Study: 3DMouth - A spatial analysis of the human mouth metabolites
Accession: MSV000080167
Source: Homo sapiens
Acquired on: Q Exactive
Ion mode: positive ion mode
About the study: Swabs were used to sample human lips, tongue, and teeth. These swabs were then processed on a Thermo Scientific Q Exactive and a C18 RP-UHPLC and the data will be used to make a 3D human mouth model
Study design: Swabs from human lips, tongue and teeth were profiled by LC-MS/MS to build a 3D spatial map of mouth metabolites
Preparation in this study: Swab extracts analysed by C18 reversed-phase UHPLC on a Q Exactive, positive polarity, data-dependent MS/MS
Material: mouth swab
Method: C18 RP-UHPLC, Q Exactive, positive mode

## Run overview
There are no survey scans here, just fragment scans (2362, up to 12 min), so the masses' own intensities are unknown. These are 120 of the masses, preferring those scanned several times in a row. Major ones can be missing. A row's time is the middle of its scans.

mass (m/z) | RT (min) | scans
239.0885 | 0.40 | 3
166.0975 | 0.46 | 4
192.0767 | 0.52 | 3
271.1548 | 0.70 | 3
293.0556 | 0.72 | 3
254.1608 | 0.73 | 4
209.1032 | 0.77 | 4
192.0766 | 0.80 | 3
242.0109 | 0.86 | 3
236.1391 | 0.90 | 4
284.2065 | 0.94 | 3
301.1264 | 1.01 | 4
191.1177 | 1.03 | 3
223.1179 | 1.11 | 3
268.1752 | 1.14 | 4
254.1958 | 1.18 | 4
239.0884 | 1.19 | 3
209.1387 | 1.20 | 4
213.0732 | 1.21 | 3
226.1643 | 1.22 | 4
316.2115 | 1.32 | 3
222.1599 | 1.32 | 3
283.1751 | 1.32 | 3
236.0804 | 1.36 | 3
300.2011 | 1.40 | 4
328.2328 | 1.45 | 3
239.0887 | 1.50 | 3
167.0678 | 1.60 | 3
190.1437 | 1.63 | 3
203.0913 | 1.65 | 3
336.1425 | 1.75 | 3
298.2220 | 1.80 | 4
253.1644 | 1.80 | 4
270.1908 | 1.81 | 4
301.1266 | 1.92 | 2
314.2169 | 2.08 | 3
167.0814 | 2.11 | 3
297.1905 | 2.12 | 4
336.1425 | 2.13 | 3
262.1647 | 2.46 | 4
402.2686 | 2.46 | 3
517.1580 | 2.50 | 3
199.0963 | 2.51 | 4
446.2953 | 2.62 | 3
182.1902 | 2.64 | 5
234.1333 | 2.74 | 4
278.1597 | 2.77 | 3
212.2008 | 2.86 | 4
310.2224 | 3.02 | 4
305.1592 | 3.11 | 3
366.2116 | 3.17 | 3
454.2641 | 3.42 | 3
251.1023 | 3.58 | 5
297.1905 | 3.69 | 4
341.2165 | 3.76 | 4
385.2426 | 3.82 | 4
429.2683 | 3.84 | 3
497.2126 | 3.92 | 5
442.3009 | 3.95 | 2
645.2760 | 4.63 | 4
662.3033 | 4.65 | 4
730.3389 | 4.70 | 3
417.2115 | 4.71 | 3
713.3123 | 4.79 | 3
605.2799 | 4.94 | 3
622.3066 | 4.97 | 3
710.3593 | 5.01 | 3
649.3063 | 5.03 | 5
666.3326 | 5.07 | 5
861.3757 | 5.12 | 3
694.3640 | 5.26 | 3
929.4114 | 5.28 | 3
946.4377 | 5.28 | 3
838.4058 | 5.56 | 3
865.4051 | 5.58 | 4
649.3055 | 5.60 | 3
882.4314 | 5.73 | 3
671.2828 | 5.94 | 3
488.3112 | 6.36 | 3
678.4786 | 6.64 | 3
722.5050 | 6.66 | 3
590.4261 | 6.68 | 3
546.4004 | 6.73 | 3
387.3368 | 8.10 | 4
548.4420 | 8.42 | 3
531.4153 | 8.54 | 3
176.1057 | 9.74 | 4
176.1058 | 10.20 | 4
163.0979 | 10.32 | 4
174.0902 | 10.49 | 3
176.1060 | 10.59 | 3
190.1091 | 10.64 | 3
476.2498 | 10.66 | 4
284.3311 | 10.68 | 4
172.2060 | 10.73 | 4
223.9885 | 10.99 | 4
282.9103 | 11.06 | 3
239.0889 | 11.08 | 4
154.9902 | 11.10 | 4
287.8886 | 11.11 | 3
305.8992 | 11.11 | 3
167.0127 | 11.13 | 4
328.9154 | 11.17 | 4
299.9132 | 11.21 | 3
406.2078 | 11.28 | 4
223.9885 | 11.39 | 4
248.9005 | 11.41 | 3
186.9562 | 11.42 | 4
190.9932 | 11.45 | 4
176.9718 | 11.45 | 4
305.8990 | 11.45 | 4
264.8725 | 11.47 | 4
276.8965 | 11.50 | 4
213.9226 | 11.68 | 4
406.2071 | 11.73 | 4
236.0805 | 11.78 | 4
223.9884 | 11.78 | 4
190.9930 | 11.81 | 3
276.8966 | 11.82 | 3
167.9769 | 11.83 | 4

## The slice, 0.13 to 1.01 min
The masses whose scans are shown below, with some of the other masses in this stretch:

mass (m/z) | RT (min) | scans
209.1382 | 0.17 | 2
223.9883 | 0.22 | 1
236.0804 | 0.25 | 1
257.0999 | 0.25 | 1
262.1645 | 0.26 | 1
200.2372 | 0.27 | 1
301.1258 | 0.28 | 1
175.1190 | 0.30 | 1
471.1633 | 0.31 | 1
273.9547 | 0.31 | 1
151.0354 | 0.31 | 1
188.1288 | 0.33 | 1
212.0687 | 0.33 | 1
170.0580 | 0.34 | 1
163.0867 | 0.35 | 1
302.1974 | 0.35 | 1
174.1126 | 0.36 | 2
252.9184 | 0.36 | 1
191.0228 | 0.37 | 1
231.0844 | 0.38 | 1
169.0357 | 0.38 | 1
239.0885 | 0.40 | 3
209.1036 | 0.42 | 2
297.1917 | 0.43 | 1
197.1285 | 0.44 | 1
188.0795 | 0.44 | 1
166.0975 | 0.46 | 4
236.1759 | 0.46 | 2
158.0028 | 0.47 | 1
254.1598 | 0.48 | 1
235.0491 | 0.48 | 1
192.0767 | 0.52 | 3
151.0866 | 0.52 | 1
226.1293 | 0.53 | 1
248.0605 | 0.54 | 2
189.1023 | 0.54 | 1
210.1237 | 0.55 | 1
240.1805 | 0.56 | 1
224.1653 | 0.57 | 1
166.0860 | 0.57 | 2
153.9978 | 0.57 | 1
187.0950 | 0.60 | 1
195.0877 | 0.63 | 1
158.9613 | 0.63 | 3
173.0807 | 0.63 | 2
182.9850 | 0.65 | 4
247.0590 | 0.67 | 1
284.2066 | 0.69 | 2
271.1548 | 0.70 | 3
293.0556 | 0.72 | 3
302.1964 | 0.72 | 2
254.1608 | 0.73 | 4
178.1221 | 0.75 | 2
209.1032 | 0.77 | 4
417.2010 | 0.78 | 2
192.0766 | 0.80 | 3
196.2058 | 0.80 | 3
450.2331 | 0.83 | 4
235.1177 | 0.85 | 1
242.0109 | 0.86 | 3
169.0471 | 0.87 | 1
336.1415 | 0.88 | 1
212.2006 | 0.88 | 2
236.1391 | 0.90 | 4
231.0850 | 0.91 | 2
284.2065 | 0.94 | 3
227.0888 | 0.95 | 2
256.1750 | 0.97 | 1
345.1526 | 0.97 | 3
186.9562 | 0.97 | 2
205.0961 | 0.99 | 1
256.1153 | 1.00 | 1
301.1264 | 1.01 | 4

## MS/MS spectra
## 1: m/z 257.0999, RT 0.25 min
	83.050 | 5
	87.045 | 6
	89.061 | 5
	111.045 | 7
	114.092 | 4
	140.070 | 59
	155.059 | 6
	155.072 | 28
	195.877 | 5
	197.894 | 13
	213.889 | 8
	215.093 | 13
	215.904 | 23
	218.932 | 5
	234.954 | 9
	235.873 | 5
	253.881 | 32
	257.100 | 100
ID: Composition C10H18NaO6+; not identified further. This ion alone may not settle the call. Much of the strong signal is not assigned to this ion.

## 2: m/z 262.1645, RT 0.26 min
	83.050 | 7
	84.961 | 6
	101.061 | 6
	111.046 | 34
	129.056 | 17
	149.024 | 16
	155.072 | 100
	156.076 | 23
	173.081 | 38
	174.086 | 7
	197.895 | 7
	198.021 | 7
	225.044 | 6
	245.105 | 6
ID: Tentative composition C12H24NO5+. A better scan would help confirm this. Much of the strong signal is not assigned to this ion.

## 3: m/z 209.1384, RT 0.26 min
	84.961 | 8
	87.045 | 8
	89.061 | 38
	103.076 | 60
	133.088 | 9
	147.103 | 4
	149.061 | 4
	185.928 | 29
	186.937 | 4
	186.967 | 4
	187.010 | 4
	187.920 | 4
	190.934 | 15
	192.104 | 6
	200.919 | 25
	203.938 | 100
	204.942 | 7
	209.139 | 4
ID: Assigned ions: 103.076 C5H11O2+, 89.061 C4H9O2+. Composition C9H21O5+; not identified further. Much of the strong signal is not assigned to this ion.

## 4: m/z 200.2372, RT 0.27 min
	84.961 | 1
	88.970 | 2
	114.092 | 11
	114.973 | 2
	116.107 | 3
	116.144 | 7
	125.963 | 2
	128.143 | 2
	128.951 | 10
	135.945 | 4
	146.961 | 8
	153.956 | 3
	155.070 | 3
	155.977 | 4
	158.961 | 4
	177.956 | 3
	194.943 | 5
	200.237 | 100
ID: Tentative composition C13H30N+. A better scan would help confirm this.

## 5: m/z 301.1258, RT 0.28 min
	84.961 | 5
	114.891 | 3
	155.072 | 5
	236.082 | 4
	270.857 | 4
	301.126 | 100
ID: Tentative composition C12H22NaO7+. A better scan would help confirm this.

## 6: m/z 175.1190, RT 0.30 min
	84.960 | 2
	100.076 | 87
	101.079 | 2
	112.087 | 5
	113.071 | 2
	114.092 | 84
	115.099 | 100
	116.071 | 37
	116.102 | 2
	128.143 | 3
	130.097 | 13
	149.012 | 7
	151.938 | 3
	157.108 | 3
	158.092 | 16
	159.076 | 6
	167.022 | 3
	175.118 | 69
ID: Fragments: 158.092 C6H12N3O2+, 116.071 C5H10NO2+, 100.076 C5H10NO+. Composition C6H15N4O2+; not identified further.

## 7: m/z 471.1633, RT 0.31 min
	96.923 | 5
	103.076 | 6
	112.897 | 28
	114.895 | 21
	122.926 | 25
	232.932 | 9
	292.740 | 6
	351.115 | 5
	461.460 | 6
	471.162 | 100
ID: Tentative composition C20H32KO10+. This ion alone may not settle the call.

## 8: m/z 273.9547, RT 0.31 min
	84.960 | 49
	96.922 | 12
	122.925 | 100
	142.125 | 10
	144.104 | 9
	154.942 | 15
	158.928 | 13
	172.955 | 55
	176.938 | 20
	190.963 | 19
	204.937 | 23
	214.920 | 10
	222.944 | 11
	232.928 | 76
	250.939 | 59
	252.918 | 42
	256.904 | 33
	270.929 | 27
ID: Likely inorganic or metal-containing ion. A better scan would help confirm this. (p = 0.75)

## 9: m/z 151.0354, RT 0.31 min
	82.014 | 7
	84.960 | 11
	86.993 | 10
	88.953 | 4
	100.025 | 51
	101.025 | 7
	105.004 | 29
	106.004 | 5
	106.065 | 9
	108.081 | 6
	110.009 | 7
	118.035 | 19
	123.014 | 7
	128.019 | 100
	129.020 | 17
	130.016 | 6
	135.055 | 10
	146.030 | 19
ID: Probably not a sample metabolite as such: magnesium adduct ion, MgC5H7N2O2+. (p = 0.79)

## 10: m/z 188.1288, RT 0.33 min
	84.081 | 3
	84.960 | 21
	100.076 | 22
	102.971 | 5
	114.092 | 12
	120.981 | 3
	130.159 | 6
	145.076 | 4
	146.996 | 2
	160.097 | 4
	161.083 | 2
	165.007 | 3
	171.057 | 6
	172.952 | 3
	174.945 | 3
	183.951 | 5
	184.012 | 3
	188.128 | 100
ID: Fragments: 114.092 C6H12NO+, 100.076 C5H10NO+. Tentative composition C9H18NO3+.

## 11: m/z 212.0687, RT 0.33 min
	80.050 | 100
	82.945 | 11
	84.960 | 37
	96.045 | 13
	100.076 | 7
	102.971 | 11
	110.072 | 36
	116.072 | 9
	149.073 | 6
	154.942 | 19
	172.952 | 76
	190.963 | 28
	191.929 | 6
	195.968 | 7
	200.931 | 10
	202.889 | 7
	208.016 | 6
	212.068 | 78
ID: Tentative composition C8H15KNO3+. This ion alone may not settle the call.

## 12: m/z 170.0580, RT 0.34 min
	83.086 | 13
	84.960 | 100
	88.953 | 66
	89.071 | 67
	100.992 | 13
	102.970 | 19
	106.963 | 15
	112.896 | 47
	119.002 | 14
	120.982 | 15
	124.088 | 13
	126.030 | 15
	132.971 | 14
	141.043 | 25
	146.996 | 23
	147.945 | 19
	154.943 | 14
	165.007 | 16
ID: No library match. No formula scored well. Fragments with one fitting formula: 89.071 C3H9N2O+.

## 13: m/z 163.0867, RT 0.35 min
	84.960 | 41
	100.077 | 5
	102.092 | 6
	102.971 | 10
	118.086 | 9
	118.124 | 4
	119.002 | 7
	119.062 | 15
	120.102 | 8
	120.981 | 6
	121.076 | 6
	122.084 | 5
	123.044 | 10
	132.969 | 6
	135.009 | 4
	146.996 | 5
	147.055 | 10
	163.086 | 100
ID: Assigned ions: 147.055 C8H7N2O+, 119.062 C7H7N2+. Tentative composition C9H11N2O+.

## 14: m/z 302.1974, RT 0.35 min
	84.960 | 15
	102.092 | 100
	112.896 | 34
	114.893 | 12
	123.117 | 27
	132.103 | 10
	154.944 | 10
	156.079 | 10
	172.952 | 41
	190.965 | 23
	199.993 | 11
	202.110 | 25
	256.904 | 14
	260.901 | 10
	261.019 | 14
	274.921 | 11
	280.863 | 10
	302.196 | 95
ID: Tentative composition C15H28NO5+. A better scan would help confirm this.

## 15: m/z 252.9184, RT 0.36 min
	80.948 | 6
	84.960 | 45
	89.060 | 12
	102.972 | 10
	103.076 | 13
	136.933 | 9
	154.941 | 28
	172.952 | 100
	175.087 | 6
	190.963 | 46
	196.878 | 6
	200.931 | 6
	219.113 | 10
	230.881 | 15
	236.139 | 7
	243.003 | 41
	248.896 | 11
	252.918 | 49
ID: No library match. No formula scored well. Neutral losses: HPO3 to 172.952, H3PO4 to 154.941.

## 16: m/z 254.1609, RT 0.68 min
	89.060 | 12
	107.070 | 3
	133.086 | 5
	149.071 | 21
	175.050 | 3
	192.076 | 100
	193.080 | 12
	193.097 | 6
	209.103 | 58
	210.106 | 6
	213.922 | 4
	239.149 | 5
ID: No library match. No formula scored well. Neutral losses: C2H7N to 209.103. Fragments with one fitting formula: 89.060 C4H9O2+.

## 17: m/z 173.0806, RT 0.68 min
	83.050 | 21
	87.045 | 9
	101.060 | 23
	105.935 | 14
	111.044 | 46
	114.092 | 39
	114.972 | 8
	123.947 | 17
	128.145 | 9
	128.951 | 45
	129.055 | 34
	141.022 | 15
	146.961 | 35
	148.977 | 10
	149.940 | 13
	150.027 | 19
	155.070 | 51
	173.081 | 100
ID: Fragments: 129.055 C6H9O3+, 111.044 C6H7O2+, 101.060 C5H9O2+, 83.050 C5H7O+. Composition C8H13O4+; not identified further. Possibly formed in the source.

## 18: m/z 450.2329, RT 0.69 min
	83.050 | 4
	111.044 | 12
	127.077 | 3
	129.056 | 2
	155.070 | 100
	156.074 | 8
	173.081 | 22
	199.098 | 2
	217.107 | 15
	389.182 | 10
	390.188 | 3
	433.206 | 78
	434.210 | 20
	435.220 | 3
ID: Assigned product ions: 433.206 C20H33O10+, 217.107 C10H17O5+, 173.081 C8H13O4+. Likely 1,4,7,14,17,20-hexaoxacyclohexacosane-8,13,21,26-tetrone, O=C1CCCCC(=O)OCCOCCOC(=O)CCCCC(=O)OCCOCCO1 (C20H32O10, [M+NH4]+). (p = 0.74). Likely class: Carboxylic acids and derivatives.
Possible structures for C20H32O10 [M+NH4]+ (probability):
  1,4,7,14,17,20-hexaoxacyclohexacosane-8,13,21,26-tetrone, O=C1CCCCC(=O)OCCOCCOC(=O)CCCCC(=O)OCCOCCO1: 0.74
  not listed: 0.26

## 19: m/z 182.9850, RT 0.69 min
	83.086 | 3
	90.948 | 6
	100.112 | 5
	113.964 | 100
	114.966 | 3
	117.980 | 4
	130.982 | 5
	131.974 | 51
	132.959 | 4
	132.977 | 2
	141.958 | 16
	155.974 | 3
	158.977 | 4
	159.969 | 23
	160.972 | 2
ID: Likely inorganic or metal-containing ion. (p = 0.80)

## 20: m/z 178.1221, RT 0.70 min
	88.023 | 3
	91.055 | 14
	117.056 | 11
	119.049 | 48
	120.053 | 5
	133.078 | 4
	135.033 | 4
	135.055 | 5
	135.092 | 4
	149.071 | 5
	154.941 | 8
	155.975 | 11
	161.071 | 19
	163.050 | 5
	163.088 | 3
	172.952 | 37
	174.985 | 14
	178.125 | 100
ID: Composition C11H16NO+; not identified further. A better scan would help confirm this.

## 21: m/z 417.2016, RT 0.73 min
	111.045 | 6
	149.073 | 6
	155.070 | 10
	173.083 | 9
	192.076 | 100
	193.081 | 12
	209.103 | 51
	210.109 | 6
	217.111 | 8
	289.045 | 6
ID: Tentative composition C18H25N8O4+. This ion alone may not settle the call. (p = 0.72)

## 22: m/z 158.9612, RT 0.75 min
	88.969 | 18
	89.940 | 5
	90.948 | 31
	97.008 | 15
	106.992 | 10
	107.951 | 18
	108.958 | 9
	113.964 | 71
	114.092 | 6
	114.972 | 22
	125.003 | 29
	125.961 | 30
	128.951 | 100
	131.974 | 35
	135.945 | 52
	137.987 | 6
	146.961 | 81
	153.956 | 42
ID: Likely inorganic or metal-containing ion. (p = 0.80)

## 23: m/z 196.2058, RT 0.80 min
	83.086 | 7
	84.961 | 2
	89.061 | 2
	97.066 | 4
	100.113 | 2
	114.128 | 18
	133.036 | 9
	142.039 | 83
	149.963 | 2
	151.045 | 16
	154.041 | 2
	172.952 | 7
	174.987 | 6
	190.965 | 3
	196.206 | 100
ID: Composition C13H26N+; not identified further. A better scan would help confirm this.

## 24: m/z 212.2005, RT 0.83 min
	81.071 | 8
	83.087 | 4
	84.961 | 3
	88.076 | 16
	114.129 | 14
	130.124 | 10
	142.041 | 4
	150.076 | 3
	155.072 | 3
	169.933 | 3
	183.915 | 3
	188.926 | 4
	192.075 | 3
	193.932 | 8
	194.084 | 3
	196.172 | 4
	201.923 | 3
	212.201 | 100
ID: Fragment formulas: 114.129 C7H16N+, 88.076 C4H10NO+. Likely formula C13H25NO ([M+H]+, ion C13H26NO+). (p = 0.72)

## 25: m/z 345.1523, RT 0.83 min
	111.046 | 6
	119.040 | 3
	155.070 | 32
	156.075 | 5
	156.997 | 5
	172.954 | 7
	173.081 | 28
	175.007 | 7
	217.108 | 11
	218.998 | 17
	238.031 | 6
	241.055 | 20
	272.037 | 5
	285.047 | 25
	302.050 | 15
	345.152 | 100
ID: Composition C14H26NaO8+; not identified further. This ion alone may not settle the call.

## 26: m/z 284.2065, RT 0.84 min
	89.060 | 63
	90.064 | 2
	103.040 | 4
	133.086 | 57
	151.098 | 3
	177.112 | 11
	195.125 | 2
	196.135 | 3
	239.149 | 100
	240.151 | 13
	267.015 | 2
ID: Fragments: 239.149 C10H23O6+, 89.060 C4H9O2+. Tentatively 3,6,9,12,15-Pentaoxaheptadecan-1-ol, CCOCCOCCOCCOCCOCCO (C12H26O6, [M+NH4]+). (p = 0.55). Likely class: Organooxygen compounds.
Possible structures for C12H26O6 [M+NH4]+ (probability):
  3,6,9,12,15-Pentaoxaheptadecan-1-ol, CCOCCOCCOCCOCCOCCO: 0.55
  not listed: 0.45

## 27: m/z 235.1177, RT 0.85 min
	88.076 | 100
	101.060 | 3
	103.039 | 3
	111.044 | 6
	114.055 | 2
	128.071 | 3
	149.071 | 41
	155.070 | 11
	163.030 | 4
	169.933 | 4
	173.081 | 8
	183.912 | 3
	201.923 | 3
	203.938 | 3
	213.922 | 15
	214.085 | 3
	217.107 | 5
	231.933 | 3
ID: Fragment formulas: 217.107 C10H17O5+, 173.081 C8H13O4+, 111.044 C6H7O2+. Tentative composition C10H19O6+. Much of the strong signal is not assigned to this ion.

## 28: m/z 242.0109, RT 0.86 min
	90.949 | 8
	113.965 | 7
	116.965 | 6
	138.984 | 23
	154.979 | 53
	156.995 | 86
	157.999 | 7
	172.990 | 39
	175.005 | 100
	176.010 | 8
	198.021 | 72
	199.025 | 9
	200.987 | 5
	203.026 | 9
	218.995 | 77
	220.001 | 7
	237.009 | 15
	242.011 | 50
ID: Probably not a sample metabolite as such: iron adduct ion, FeC8H12NO4+. (p = 0.91)

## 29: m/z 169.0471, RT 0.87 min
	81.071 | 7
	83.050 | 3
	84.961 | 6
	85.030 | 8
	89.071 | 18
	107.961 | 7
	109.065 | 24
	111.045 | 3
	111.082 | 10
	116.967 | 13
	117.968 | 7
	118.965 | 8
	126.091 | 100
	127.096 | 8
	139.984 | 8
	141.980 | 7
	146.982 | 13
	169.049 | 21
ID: Tentative composition C6H10NaO4+. Much of the strong signal is not assigned to this ion.

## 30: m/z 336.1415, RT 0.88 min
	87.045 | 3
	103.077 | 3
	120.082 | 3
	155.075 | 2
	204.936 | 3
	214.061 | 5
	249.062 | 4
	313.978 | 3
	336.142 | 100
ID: Tentative composition C16H19N5NaO2+. This ion alone may not settle the call. (p = 0.78)

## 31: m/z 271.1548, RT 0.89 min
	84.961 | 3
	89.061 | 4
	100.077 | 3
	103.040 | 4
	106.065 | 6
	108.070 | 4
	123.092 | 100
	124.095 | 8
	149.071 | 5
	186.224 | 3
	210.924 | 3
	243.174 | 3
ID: Likely formula C15H18N4O ([M+H]+, ion C15H19N4O+). (p = 0.89).
Possible structures for C15H18N4O [M+H]+ (probability):
  1,3-bis(5-amino-2-methylphenyl)urea, Cc1ccc(N)cc1NC(=O)Nc1cc(N)ccc1C: 0.11
  1,3-bis(3-amino-4-methylphenyl)urea, Cc1ccc(NC(=O)Nc2ccc(C)c(N)c2)cc1N: 0.11
  1,3-bis(3-amino-2-methylphenyl)urea, Cc1c(N)cccc1NC(=O)Nc1cccc(N)c1C: 0.06
  1-(3-amino-4-methylphenyl)-3-(5-amino-2-methylphenyl)urea, Cc1ccc(NC(=O)Nc2cc(N)ccc2C)cc1N: 0.04
  not listed: 0.68

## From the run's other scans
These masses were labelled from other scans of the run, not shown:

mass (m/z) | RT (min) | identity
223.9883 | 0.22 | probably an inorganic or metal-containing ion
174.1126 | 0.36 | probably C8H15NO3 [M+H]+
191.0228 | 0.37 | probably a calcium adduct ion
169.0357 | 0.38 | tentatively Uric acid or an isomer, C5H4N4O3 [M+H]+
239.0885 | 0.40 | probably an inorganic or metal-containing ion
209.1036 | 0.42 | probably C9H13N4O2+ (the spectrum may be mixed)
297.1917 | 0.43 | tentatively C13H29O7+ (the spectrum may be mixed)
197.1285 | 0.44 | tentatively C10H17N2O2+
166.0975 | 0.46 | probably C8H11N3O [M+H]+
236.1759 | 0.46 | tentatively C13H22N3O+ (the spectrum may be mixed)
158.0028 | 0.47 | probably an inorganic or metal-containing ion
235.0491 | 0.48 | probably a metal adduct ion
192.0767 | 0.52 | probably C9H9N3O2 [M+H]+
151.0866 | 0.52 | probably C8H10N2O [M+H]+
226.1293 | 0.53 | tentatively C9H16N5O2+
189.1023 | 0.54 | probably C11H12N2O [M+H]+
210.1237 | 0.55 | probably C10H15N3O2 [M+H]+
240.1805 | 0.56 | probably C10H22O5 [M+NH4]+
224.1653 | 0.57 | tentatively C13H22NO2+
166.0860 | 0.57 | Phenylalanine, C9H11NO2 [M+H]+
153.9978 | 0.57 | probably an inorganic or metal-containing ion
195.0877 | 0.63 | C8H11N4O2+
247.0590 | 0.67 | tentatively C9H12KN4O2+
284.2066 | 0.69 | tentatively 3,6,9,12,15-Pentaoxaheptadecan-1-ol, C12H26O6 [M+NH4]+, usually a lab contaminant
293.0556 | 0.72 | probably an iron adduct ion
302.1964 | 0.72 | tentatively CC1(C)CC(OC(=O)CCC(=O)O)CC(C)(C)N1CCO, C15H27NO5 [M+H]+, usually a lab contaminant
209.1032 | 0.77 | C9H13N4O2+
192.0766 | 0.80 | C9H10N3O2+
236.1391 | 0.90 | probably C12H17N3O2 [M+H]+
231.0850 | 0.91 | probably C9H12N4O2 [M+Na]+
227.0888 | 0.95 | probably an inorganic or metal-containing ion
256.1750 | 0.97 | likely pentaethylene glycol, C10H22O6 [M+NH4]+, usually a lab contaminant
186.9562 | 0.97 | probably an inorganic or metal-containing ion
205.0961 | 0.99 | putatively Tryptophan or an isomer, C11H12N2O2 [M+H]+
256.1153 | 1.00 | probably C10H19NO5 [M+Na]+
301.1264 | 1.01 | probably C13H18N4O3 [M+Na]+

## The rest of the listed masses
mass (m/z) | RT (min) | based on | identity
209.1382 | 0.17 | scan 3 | probably C9H21O5+ (the spectrum may be mixed)
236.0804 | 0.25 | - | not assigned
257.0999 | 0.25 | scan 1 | probably C10H18NaO6+ (the spectrum may be mixed)
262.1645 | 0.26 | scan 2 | tentatively C12H24NO5+ (the spectrum may be mixed)
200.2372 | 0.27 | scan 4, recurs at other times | tentatively C13H30N+ (perhaps background, or a peak's tail)
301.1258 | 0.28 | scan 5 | tentatively C12H22NaO7+
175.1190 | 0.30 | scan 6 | probably C6H15N4O2+
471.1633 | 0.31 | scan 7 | tentatively C20H32KO10+
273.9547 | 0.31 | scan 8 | probably an inorganic or metal-containing ion
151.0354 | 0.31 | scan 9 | probably a magnesium adduct ion
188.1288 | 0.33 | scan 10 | tentatively C9H18NO3+
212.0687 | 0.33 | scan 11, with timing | probably [M+K]+ of the molecule that gives 174.1126 (C8H15NO3)
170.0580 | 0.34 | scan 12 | not assigned
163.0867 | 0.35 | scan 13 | tentatively C9H11N2O+
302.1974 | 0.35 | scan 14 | tentatively C15H28NO5+
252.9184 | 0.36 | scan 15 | not assigned
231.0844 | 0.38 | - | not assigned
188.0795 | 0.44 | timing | probably [M+Na]+ of the molecule that gives 166.0975 (C8H11N3O)
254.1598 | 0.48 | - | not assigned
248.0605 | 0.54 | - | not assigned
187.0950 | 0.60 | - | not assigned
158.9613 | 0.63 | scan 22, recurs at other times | probably an inorganic or metal-containing ion (perhaps background, or a peak's tail)
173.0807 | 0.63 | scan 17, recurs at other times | probably C8H13O4+ (perhaps background, or a peak's tail)
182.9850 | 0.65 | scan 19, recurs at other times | probably an inorganic or metal-containing ion (perhaps background, or a peak's tail)
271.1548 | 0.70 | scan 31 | probably C15H18N4O [M+H]+
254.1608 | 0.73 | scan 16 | not assigned
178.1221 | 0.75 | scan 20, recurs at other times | probably C11H16NO+ (perhaps background, or a peak's tail)
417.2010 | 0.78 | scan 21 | tentatively C18H25N8O4+
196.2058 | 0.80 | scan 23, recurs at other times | probably C13H26N+ (perhaps background, or a peak's tail)
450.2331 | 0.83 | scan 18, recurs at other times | likely 1,4,7,14,17,20-hexaoxacyclohexacosane-8,13,21,26-tetrone, C20H32O10 [M+NH4]+, usually a lab contaminant (perhaps background, or a peak's tail)
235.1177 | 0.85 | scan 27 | tentatively C10H19O6+ (the spectrum may be mixed)
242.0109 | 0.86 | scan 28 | probably an iron adduct ion
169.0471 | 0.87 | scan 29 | tentatively C6H10NaO4+ (the spectrum may be mixed)
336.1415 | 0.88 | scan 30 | tentatively C16H19N5NaO2+
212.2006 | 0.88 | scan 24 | probably C13H25NO [M+H]+
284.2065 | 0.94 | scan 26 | tentatively 3,6,9,12,15-Pentaoxaheptadecan-1-ol, C12H26O6 [M+NH4]+, usually a lab contaminant
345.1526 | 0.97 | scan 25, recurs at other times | probably C14H26NaO8+ (perhaps background, or a peak's tail)

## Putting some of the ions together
- At 0.36 min, 2 masses probably come from one molecule, C8H15NO3: 174.1126 [M+H]+ and 212.0687 [M+K]+.
- At 0.46 min, 2 masses probably come from one molecule, C8H11N3O: 166.0975 [M+H]+ and 188.0795 [M+Na]+.